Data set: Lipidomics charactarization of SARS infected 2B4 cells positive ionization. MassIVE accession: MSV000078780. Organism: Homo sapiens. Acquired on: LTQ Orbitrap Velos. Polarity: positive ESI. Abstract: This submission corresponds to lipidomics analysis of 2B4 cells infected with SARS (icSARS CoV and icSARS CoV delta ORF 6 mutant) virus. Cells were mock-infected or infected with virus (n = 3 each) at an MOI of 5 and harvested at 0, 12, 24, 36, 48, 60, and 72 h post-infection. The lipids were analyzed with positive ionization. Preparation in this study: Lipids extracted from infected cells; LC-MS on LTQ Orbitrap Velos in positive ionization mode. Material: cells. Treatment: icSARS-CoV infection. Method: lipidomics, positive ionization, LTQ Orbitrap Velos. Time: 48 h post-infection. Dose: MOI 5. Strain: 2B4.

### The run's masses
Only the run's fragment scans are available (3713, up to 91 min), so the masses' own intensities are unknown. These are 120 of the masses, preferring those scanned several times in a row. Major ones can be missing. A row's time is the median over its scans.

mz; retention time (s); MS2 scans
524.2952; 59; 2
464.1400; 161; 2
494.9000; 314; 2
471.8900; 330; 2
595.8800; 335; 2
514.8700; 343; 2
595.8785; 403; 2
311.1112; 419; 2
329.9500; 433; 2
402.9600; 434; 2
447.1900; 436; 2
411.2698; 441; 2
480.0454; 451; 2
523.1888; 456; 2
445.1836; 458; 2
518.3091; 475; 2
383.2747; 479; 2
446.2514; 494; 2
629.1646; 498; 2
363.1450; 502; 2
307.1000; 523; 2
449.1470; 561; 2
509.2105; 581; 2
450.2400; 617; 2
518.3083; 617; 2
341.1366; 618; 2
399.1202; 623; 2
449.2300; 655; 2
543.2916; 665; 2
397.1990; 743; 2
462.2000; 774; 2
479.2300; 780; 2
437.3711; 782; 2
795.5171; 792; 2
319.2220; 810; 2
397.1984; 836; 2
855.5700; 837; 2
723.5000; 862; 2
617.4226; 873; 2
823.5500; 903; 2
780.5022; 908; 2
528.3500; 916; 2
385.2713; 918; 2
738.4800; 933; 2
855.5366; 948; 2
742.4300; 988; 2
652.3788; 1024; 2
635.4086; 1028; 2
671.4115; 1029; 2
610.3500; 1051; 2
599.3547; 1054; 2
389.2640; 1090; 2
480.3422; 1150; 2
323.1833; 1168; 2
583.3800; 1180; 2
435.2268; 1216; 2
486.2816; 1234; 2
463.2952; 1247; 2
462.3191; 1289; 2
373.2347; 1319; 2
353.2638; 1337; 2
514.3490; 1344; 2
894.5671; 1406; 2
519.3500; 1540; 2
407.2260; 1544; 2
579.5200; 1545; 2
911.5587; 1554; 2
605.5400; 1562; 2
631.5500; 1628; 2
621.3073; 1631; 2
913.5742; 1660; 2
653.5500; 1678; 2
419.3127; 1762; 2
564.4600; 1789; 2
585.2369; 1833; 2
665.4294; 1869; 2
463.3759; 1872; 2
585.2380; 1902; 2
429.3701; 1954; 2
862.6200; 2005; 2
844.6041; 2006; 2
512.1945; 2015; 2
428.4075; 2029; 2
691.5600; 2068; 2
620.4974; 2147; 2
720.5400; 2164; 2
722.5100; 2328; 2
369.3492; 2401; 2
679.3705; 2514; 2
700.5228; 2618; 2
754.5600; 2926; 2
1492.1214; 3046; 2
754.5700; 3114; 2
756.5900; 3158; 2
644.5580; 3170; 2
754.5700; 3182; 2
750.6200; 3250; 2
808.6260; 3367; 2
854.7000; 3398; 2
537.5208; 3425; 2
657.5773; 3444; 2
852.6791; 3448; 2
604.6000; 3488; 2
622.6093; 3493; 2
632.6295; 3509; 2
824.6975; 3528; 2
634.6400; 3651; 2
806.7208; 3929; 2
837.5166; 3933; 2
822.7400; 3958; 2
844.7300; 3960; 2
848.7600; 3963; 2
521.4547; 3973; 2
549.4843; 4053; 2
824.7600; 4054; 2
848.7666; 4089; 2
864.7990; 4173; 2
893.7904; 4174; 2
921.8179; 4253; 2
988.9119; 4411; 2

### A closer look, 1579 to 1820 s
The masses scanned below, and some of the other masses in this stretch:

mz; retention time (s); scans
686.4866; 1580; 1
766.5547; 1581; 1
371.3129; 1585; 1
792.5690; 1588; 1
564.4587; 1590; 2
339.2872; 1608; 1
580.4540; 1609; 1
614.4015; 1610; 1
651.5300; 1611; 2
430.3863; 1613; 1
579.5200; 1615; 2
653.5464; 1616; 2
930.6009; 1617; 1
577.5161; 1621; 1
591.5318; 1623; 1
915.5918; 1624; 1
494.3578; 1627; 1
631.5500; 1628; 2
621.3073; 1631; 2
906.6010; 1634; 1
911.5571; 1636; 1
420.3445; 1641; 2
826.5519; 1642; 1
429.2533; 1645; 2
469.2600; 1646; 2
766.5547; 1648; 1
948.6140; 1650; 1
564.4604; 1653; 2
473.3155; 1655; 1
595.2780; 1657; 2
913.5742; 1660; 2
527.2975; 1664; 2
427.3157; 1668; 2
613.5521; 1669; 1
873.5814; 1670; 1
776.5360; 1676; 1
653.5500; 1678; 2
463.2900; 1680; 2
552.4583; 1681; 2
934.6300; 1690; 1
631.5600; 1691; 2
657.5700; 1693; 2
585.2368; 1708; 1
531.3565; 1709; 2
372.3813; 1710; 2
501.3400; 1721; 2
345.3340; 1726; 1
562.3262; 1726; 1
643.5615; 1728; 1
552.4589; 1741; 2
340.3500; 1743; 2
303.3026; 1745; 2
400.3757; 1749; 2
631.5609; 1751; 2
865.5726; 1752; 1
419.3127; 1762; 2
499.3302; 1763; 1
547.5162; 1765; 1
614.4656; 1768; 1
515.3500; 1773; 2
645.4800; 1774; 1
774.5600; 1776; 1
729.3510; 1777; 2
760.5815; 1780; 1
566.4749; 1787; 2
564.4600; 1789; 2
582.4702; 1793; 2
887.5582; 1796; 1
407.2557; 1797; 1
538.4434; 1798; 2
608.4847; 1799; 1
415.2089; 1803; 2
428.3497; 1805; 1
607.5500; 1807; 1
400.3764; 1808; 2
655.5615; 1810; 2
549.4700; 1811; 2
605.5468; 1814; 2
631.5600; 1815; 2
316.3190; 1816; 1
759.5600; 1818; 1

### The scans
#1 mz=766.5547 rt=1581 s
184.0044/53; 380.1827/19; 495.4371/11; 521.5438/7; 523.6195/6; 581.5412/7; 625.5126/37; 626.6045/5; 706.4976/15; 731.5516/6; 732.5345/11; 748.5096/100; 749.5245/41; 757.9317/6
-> Best ion formula, uncertain: C40H81NO10P+. A better scan would help confirm this.

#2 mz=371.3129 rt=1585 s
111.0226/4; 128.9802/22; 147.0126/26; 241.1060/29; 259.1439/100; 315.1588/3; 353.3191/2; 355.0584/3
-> Composition C22H43O4+; not identified further. A better scan would help confirm this. Some main peaks are unassigned, so the spectrum may be mixed.

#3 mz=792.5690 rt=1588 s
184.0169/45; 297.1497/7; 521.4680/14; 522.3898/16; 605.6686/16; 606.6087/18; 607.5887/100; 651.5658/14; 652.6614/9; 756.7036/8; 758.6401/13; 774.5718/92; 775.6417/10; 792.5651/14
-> Composition C42H83NO10P+; not identified further. A better scan would help confirm this.

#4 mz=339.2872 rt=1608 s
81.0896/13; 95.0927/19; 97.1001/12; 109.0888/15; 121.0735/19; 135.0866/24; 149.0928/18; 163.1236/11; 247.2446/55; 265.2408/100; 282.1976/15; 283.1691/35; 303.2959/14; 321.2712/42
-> Composition C21H39O3+; not identified further. A better scan would help confirm this. Some main peaks are unassigned, so the spectrum may be mixed.

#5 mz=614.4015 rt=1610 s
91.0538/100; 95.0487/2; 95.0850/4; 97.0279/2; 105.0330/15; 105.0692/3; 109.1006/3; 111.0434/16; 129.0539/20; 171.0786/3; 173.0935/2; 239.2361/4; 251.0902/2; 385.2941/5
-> Likely formula C36H52O7 ([M+NH4]+, ion C36H56NO7+). Estimated probability 0.86.
Peaks: m/z 385.2941 C22H41O5+; m/z 239.2361 C16H31O+; m/z 129.0539 C6H9O3+; m/z 111.0434 C6H7O2+; m/z 105.0330 C7H5O+; m/z 95.0850 C7H11+; m/z 91.0538 C7H7+

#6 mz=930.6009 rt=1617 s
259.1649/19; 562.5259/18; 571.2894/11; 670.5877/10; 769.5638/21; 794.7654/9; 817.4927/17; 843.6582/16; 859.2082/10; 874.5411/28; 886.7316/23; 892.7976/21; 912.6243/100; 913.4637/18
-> Best ion formula, uncertain: C49H89NO13P+. A better scan would help confirm this. Some main peaks are unassigned, so the spectrum may be mixed.

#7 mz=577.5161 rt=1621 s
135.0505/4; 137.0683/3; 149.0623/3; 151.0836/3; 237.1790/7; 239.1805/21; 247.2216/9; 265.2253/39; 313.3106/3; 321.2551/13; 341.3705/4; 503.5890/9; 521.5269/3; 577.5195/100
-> Composition C37H69O4+; not identified further. A better scan would help confirm this.

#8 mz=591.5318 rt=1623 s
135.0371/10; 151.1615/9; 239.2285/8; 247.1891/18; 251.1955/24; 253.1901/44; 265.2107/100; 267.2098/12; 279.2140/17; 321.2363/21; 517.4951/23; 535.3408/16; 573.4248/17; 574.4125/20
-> Best ion formula, uncertain: C38H71O4+. A better scan would help confirm this.

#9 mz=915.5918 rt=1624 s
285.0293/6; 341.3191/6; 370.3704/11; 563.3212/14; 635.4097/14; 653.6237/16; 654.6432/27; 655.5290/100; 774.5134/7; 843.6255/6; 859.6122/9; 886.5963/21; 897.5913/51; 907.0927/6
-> Probably PI 40:4, C49H87O13P, as [M+H]+. A better scan would help confirm this. Estimated probability 0.70.
Peaks: m/z 655.5290 C42H71O5+; m/z 563.3212 C31H47O9+; m/z 341.3191 C25H41+; m/z 285.0293 C15H10O4P+

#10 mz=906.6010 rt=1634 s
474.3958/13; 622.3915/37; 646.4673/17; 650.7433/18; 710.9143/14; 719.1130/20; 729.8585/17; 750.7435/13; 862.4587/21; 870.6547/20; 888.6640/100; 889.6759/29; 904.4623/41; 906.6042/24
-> Best ion formula, uncertain: C47H89NO13P+. Some main peaks are unassigned, so the spectrum may be mixed.

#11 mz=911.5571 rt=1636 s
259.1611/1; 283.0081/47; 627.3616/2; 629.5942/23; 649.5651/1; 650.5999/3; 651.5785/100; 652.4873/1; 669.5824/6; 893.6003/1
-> Probably PI 38:3, C47H85O13P, as [M+Na]+. A better scan would help confirm this. Estimated probability 0.75.
Peaks: m/z 283.0081 C11H7O9+

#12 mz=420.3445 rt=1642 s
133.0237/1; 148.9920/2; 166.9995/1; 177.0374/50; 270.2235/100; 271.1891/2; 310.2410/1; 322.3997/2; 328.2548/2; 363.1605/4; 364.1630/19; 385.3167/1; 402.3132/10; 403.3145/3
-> Best ion formula, uncertain: C26H46NO3+. A better scan would help confirm this. Some main peaks are unassigned, so the spectrum may be mixed.

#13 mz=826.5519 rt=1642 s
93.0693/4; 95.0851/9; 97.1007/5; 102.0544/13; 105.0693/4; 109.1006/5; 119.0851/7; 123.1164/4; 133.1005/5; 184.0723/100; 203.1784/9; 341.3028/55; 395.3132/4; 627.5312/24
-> Likely formula C45H80NO10P ([M+H]+, ion C45H81NO10P+). A better scan would help confirm this. Estimated probability 0.88.
Peaks: m/z 627.5312 C41H71O4+ (C4H10NO6P lost); m/z 341.3028 C21H41O3+; m/z 203.1784 C15H23+; m/z 184.0723 C5H15NO4P+; m/z 133.1005 C10H13+; m/z 119.0851 C9H11+; m/z 109.1006 C8H13+; m/z 102.0544 C4H8NO2+; m/z 97.1007 C7H13+; m/z 95.0851 C7H11+
Possible structures for C45H80NO10P [M+H]+ (probability): CCCCCC=CCC=CCC=CCC=CCCCC(=O)OC(COC(=O)CCCCCCCCCCCCCCCCC)COP(=O)(O)OCCNCC(=O)O (0.20); none of these (0.80)

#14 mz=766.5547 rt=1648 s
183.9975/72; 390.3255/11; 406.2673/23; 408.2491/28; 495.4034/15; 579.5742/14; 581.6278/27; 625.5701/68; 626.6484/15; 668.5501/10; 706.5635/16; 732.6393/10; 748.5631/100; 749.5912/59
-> Best ion formula, uncertain: C40H81NO10P+. A better scan would help confirm this. Some main peaks are unassigned, so the spectrum may be mixed.

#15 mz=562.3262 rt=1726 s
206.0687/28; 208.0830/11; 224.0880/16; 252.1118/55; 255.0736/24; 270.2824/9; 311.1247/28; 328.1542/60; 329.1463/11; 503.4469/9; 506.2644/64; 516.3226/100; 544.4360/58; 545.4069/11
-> Precursor loses CH2O2 to 516.3226, C4H8 to 506.2644.

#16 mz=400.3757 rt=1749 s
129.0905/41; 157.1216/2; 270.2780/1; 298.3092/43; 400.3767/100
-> Best ion formula, uncertain: C24H50NO3+. Estimated probability 0.71.
Peaks: m/z 400.3767 precursor; m/z 298.3092 C19H40NO+ (C5H10O2 lost); m/z 157.1216 C9H17O2+; m/z 129.0905 C7H13O2+

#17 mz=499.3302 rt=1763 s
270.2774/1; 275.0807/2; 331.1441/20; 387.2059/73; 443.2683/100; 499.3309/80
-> Best ion formula, uncertain: C31H48O3P+. Estimated probability 0.59. Likely class: Benzene and substituted derivatives.
Peaks: m/z 499.3309 precursor; m/z 443.2683 C27H40O3P+ (C4H8 lost); m/z 387.2059 C23H32O3P+ (C8H16 lost); m/z 331.1441 C19H24O3P+ (C12H24 lost)

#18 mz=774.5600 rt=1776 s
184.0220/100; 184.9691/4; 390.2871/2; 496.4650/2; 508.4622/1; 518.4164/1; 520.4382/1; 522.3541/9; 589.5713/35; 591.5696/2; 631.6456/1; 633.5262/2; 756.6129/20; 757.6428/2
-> Best ion formula, uncertain: C42H81NO9P+. A better scan would help confirm this.

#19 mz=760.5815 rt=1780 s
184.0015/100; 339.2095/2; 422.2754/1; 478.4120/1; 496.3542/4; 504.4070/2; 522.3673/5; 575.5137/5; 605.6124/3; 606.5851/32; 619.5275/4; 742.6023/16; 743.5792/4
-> Best ion formula, uncertain: C42H83NO8P+.

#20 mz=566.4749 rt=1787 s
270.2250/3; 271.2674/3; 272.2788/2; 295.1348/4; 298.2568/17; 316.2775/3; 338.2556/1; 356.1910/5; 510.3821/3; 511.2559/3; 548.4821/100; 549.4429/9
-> Best ion formula, uncertain: C34H64NO5+. A better scan would help confirm this.

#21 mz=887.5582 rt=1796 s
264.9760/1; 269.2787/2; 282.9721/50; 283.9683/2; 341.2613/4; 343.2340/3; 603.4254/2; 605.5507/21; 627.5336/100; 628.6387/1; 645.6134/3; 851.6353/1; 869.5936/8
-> Likely formula C47H83O13P ([M+H]+, ion C47H84O13P+). A better scan would help confirm this. Estimated probability 0.74.
Peaks: m/z 627.5336 C41H71O4+

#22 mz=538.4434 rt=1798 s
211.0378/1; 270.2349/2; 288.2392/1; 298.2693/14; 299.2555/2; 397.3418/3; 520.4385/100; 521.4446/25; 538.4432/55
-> Best ion formula, uncertain: C32H60NO5+. A better scan would help confirm this.

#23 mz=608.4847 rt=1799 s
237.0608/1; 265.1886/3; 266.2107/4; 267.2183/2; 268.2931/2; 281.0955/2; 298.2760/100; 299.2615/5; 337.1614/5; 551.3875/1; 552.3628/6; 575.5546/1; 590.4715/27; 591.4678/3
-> Best ion formula, uncertain: C36H66NO6+.

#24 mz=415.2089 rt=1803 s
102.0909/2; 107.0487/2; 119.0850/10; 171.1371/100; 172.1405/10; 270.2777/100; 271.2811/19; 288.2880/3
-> Small ions: 171.1371 C10H19O2+, 119.0850 C9H11+.

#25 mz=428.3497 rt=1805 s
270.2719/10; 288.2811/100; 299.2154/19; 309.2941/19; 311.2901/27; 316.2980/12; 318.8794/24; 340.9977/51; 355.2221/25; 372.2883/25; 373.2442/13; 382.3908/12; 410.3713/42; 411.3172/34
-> Best ion formula, uncertain: C28H46NO2+.

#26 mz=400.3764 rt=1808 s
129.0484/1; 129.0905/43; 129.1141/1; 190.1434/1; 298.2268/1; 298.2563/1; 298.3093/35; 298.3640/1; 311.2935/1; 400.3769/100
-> Best ion formula, uncertain: C24H50NO3+. Estimated probability 0.74.
Peaks: m/z 400.3769 precursor; m/z 298.3093 C19H40NO+ (C5H10O2 lost); m/z 129.0905 C7H13O2+

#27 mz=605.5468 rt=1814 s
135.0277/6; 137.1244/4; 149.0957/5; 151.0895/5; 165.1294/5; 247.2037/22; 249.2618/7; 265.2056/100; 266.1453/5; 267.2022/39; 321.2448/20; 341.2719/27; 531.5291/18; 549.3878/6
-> Composition C39H73O4+; not identified further. A better scan would help confirm this.

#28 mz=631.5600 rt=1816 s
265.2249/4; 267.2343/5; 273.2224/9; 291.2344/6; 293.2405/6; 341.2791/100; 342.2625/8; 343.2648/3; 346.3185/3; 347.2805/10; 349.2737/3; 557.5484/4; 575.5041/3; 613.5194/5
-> Composition C41H75O4+; not identified further. A better scan would help confirm this. Some main peaks are unassigned, so the spectrum may be mixed.

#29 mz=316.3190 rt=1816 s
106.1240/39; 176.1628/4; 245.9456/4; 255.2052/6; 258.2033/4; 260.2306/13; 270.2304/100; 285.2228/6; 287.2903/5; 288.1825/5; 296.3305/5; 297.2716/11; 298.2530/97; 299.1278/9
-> Best ion formula, uncertain: C19H42NO2+.

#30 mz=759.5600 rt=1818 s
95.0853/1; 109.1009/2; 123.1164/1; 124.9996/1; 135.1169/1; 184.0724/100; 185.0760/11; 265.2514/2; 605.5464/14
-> Candidate ion formulas, none certain: C41H80N2O8P+, score 0.68. If right, neutral C41H79N2O8P, [M+H]+. Under C41H80N2O8P+: assigned ions: 605.5464 C39H73O4+, 184.0724 C5H15NO4P+.

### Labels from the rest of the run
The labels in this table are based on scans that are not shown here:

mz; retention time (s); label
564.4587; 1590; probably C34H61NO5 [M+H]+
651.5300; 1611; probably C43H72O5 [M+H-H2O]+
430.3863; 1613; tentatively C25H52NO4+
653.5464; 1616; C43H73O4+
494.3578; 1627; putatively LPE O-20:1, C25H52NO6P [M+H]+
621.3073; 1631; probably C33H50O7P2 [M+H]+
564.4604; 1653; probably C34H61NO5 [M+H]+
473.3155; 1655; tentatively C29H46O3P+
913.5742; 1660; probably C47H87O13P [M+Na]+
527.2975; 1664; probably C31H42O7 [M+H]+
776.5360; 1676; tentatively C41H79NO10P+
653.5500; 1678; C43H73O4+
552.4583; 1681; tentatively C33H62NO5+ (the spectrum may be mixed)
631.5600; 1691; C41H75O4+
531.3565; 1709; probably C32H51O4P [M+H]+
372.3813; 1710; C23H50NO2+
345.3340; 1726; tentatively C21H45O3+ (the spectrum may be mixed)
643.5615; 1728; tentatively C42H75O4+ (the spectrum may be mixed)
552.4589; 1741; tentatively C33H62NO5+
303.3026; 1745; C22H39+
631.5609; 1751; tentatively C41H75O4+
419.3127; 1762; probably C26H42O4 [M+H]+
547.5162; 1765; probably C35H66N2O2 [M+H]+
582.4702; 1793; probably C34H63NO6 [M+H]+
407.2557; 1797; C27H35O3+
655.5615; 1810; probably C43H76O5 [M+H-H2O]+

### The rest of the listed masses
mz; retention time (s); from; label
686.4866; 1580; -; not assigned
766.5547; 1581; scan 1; tentatively C40H81NO10P+
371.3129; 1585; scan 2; probably C22H43O4+ (the spectrum may be mixed)
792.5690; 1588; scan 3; probably C42H83NO10P+
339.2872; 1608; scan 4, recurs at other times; probably C21H39O3+ (the spectrum may be mixed) (perhaps background, or a peak's tail)
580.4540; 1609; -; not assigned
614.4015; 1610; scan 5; probably C36H52O7 [M+NH4]+
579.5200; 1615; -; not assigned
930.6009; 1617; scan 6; tentatively C49H89NO13P+ (the spectrum may be mixed)
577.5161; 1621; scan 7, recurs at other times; probably C37H69O4+ (perhaps background, or a peak's tail)
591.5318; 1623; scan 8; tentatively C38H71O4+
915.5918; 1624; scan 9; likely PI 40:4, C49H87O13P [M+H]+
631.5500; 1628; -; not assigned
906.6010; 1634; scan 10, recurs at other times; tentatively C47H89NO13P+ (the spectrum may be mixed) (perhaps background, or a peak's tail)
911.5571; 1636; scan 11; likely PI 38:3, C47H85O13P [M+Na]+
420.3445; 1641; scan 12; tentatively C26H46NO3+ (the spectrum may be mixed)
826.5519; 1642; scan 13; probably C45H80NO10P [M+H]+
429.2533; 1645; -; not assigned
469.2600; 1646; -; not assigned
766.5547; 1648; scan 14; tentatively C40H81NO10P+ (the spectrum may be mixed)
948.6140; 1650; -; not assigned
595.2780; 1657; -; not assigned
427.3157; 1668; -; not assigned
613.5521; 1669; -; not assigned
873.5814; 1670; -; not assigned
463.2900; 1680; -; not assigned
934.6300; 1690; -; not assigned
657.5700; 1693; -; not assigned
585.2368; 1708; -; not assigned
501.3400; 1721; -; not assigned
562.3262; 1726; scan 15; not assigned
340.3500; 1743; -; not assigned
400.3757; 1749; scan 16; tentatively C24H50NO3+
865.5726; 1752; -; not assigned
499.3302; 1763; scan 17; tentatively C31H48O3P+
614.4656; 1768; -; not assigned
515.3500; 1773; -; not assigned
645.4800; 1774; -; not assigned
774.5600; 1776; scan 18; tentatively C42H81NO9P+
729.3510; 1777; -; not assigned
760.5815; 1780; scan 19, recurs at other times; tentatively C42H83NO8P+ (perhaps background, or a peak's tail)
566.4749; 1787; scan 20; tentatively C34H64NO5+
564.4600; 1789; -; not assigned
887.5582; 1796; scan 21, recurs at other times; probably C47H83O13P [M+H]+ (perhaps background, or a peak's tail)
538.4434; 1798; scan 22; tentatively C32H60NO5+
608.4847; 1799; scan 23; tentatively C36H66NO6+
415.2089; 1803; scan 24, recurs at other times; not assigned (perhaps background, or a peak's tail)
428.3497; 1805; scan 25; tentatively C28H46NO2+
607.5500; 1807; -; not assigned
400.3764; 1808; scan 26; tentatively C24H50NO3+
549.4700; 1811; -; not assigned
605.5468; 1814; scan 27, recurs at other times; probably C39H73O4+ (perhaps background, or a peak's tail)
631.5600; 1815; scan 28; probably C41H75O4+ (the spectrum may be mixed)
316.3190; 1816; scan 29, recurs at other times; tentatively C19H42NO2+ (perhaps background, or a peak's tail)
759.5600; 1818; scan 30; not assigned